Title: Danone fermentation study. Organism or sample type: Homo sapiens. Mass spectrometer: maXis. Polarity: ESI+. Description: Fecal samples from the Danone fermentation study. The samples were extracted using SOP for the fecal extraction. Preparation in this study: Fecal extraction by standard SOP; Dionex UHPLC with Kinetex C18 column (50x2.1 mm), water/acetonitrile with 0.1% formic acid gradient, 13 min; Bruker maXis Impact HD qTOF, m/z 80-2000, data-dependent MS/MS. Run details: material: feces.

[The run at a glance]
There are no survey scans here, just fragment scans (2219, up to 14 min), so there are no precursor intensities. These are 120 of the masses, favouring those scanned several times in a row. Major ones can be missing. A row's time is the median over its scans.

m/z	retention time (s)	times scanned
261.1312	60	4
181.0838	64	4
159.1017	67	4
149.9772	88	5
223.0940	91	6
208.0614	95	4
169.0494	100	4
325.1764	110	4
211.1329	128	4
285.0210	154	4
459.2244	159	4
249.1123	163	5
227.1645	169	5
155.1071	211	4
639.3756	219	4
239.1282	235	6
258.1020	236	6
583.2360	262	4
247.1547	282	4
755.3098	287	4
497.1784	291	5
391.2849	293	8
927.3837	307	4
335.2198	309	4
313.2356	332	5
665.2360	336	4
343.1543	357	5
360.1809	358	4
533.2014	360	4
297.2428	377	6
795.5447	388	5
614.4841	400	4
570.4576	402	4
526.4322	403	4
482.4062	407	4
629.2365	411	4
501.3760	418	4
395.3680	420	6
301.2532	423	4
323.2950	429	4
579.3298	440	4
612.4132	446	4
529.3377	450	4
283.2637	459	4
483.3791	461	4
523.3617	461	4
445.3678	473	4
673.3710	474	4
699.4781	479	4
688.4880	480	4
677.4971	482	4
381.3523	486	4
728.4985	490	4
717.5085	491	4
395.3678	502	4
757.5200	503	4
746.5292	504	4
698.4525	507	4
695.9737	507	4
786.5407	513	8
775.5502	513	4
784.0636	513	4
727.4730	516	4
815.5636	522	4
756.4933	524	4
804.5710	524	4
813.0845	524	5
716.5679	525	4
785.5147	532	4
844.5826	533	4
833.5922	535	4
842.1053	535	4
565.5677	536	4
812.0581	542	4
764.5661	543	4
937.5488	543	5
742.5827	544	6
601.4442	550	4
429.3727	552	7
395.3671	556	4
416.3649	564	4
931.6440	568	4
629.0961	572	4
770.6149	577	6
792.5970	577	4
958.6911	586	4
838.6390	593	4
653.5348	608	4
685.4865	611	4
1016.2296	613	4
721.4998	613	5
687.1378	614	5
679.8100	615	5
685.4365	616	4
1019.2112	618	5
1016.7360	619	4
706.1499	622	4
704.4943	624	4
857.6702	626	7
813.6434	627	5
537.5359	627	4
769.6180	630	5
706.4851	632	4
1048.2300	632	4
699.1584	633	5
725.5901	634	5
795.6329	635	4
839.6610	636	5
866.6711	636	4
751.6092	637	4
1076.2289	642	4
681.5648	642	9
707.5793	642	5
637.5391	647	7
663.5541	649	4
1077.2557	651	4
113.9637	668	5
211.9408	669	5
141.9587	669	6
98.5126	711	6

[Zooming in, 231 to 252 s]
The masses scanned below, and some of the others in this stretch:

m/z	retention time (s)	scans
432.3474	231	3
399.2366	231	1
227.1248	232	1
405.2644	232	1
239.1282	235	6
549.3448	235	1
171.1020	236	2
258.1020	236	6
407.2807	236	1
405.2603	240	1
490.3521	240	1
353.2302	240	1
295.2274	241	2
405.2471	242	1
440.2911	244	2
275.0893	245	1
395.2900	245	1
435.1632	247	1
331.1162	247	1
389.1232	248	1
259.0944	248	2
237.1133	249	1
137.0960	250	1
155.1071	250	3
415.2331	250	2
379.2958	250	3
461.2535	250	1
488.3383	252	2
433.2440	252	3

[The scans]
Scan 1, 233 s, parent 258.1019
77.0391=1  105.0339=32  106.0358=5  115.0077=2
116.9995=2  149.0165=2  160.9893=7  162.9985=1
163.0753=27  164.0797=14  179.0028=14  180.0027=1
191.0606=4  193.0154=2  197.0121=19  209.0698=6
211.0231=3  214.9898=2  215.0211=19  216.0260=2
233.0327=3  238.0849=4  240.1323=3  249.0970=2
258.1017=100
Likely calcium adduct ion: CaC10H20NO4+.

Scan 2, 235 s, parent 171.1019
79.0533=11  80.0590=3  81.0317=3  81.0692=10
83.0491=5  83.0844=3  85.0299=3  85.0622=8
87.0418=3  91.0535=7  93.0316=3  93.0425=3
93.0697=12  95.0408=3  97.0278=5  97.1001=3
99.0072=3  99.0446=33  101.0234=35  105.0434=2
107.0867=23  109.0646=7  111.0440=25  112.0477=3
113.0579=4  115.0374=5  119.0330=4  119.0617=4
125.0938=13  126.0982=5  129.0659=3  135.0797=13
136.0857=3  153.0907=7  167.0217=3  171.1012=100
The ion is C9H15O3+.
Annotated peaks:
79.0533 = C6H7+ loss of C3H8O3
81.0692 = C6H9+ loss of C3H6O3
83.0491 = C5H7O+ loss of C4H8O2
83.0844 = C6H11+ loss of C3H4O3
91.0535 = C7H7+
93.0697 = C7H9+ loss of C2H6O3
97.0278 = C5H5O2+ loss of C4H10O
97.1001 = C7H13+ loss of C2H2O3
99.0072 = C4H3O3+ loss of C5H12
99.0446 = C5H7O2+ loss of C4H8O
101.0234 = C4H5O3+ loss of C5H10
109.0646 = C7H9O+ loss of C2H6O2
111.0440 = C6H7O2+ loss of C3H8O
135.0797 = C9H11O+ loss of 2 H2O
153.0907 = C9H13O2+ loss of H2O
171.1012 = C9H15O3+ precursor

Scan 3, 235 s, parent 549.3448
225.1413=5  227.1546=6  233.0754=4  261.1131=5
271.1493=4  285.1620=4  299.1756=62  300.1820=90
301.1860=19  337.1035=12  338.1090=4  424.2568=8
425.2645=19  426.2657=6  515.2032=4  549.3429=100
Likely formula C32H44N4O4 ([M+H]+, ion C32H45N4O4+). A better scan would help confirm this.
Annotated peaks:
227.1546 = C15H19N2+
271.1493 = C21H19+
285.1620 = C22H21+
299.1756 = C18H23N2O2+
300.1820 = C18H24N2O2+•
337.1035 = C18H15N3O4+•
424.2568 = C25H34N3O3+ loss of C7H11NO
425.2645 = C25H35N3O3+•
549.3429 = C32H45N4O4+ precursor

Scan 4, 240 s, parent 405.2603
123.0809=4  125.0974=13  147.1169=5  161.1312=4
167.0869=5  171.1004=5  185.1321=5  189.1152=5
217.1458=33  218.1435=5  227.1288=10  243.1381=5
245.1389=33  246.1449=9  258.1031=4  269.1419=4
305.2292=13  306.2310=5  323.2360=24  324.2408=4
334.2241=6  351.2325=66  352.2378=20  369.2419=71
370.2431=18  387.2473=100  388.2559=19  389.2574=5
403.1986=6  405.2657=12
Tentative composition C22H38NaO5+. Another ion of the same compound would help confirm this.

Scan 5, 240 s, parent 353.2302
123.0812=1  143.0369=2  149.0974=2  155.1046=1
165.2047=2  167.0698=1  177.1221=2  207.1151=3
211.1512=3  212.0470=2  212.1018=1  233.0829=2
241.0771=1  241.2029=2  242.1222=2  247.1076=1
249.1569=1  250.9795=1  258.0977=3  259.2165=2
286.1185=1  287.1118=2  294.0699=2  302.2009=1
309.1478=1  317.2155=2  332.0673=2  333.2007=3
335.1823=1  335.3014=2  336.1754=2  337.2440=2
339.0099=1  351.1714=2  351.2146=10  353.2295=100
Tentative composition C20H33O5+. A better scan would help confirm this.

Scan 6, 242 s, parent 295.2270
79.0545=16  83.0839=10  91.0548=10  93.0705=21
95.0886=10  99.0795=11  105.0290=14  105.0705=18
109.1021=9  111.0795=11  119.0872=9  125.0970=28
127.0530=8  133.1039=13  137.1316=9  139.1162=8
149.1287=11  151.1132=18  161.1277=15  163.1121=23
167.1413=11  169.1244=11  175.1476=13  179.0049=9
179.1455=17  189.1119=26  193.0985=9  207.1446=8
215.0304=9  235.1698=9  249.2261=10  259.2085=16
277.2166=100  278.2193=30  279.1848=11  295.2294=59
Precursor loses H2O to 277.2166. By mass alone: 163.1121 C11H15O+, 137.1316 C10H17+, 105.0705 C8H9+, 93.0705 C7H9+, 91.0548 C7H7+, 79.0545 C6H7+. No confident formula. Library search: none.

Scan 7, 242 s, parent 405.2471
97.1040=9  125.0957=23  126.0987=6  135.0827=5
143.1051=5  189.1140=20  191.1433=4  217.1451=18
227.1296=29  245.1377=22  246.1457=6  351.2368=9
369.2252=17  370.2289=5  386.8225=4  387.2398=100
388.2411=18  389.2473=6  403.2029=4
Tentative composition C21H35F2O5+. A better scan would help confirm this.

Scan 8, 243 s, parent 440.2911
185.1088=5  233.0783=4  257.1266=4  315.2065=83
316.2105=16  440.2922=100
Likely formula C26H37N3O3 ([M+H]+, ion C26H38N3O3+). A better scan would help confirm this.
Annotated peaks:
315.2065 = C19H27N2O2+ loss of C7H11NO
440.2922 = C26H38N3O3+ precursor

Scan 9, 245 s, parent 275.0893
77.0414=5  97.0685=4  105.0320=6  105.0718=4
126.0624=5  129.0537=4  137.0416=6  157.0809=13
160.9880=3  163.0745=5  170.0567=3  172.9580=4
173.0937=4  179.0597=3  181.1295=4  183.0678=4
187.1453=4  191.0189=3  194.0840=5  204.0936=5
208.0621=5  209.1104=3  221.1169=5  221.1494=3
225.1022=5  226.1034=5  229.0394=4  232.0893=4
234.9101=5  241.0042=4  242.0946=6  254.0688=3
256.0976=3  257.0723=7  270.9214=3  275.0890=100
Tentative composition C13H16NaO5+. Another ion of the same compound would help confirm this.

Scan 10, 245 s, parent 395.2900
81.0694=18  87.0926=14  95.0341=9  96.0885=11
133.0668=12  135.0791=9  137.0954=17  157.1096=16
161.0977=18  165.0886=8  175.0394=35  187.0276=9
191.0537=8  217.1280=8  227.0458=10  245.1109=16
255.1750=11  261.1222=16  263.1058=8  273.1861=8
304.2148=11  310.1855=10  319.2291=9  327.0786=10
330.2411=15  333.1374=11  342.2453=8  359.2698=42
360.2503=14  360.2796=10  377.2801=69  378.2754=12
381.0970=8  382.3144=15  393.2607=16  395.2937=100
Precursor loses H2O to 377.2801, 2 H2O to 359.2698. By mass alone: 81.0694 C6H9+. Formula candidates: C20H44O5P+ 0.17. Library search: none.

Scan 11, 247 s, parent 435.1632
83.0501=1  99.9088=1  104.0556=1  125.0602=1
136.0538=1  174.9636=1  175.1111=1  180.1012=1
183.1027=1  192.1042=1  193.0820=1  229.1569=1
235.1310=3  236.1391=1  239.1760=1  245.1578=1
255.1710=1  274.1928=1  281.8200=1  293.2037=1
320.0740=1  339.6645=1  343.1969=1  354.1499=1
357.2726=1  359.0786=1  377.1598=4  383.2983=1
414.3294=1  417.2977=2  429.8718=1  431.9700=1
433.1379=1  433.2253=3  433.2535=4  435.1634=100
Tentative composition C20H28NaO9+. A better scan would help confirm this.

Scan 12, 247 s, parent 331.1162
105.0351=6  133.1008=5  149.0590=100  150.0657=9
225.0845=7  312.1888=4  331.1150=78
Tentative composition C16H20NaO6+. A better scan would help confirm this.
Annotated peaks:
133.1008 = C10H13+ loss of C6H7NaO6
149.0590 = C9H9O2+ loss of C7H11NaO4
331.1150 = C16H20NaO6+ precursor

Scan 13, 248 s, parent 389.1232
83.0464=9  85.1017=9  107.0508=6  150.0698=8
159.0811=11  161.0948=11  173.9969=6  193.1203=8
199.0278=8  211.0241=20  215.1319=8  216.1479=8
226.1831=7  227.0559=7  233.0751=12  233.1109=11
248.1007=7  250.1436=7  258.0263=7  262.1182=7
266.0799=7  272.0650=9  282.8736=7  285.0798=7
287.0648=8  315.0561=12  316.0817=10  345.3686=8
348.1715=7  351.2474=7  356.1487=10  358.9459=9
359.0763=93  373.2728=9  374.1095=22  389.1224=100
Likely formula C20H20O8 ([M+H]+, ion C20H21O8+). Likely class: Flavonoids. A better scan would help confirm this.
Annotated peaks:
85.1017 = C6H13+
159.0811 = C11H11O+
211.0241 = C9H7O6+ loss of C11H14O2
227.0559 = C10H11O6+ loss of C10H10O2
359.0763 = C18H15O8+ loss of C2H6
389.1224 = C20H21O8+ precursor

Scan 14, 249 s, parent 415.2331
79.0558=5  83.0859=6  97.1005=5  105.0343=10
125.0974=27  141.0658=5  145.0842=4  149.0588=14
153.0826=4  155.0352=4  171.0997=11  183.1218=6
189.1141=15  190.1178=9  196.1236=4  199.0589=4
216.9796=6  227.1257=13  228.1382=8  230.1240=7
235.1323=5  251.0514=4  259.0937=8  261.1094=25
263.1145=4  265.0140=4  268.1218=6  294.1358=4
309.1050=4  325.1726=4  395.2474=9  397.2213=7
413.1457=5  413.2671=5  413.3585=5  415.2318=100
The ion is C21H35O8+. A better scan would help confirm this.

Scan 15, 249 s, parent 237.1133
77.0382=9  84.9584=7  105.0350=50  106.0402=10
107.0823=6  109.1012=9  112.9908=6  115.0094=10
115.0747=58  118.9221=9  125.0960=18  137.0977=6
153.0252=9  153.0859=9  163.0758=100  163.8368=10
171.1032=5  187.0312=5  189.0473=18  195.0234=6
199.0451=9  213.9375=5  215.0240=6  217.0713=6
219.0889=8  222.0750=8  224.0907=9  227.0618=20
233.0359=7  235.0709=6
Likely formula C13H16O4 ([M+H]+, ion C13H17O4+). Likely class: Benzene and substituted derivatives. A better scan would help confirm this.
Annotated peaks:
77.0382 = C6H5+ loss of C7H12O4
109.1012 = C8H13+ loss of C5H4O4
115.0747 = C6H11O2+ loss of C7H6O2
125.0960 = C8H13O+ loss of C5H4O3
163.0758 = C10H11O2+ loss of C3H6O2
Chance of each structure for C13H16O4 [M+H]+:
3-propanoyloxypropyl benzoate, CCC(=O)OCCCOC(=O)c1ccccc1 (0.09)
CC(=O)COCC(C)OC(=O)c1ccccc1 (in silico) (0.04)
other (0.87)

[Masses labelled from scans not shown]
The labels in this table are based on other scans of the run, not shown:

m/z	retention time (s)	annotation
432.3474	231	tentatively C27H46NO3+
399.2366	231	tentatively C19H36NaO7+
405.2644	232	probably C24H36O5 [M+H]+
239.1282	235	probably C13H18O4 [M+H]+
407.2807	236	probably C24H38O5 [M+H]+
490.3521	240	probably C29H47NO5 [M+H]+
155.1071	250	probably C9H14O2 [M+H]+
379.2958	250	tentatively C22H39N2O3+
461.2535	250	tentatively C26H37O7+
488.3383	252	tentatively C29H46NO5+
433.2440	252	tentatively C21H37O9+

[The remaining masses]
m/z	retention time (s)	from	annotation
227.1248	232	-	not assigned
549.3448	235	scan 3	probably C32H44N4O4 [M+H]+
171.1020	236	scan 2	C9H15O3+
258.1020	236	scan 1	probably a calcium adduct ion
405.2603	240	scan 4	tentatively C22H38NaO5+
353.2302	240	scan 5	tentatively C20H33O5+
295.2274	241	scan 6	not assigned
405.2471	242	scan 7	tentatively C21H35F2O5+
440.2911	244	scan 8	probably C26H37N3O3 [M+H]+
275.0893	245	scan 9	tentatively C13H16NaO5+
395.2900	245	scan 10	not assigned
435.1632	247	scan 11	tentatively C20H28NaO9+
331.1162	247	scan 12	tentatively C16H20NaO6+
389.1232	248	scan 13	probably C20H20O8 [M+H]+
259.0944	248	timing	probably [M+Na]+ of the molecule that gives 237.1133 (C13H16O4)
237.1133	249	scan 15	probably C13H16O4 [M+H]+
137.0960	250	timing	probably [M+H-H2O]+ of the molecule that gives 155.1071 (C9H14O2)
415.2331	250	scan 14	probably C21H35O8+

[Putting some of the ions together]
- At 249 s, 2 masses probably come from one molecule, C13H16O4: 237.1133 [M+H]+ and 259.0944 [M+Na]+.
- At 250 s, 2 masses probably come from one molecule, C9H14O2: 155.1071 [M+H]+ and 137.0960 [M+H-H2O]+.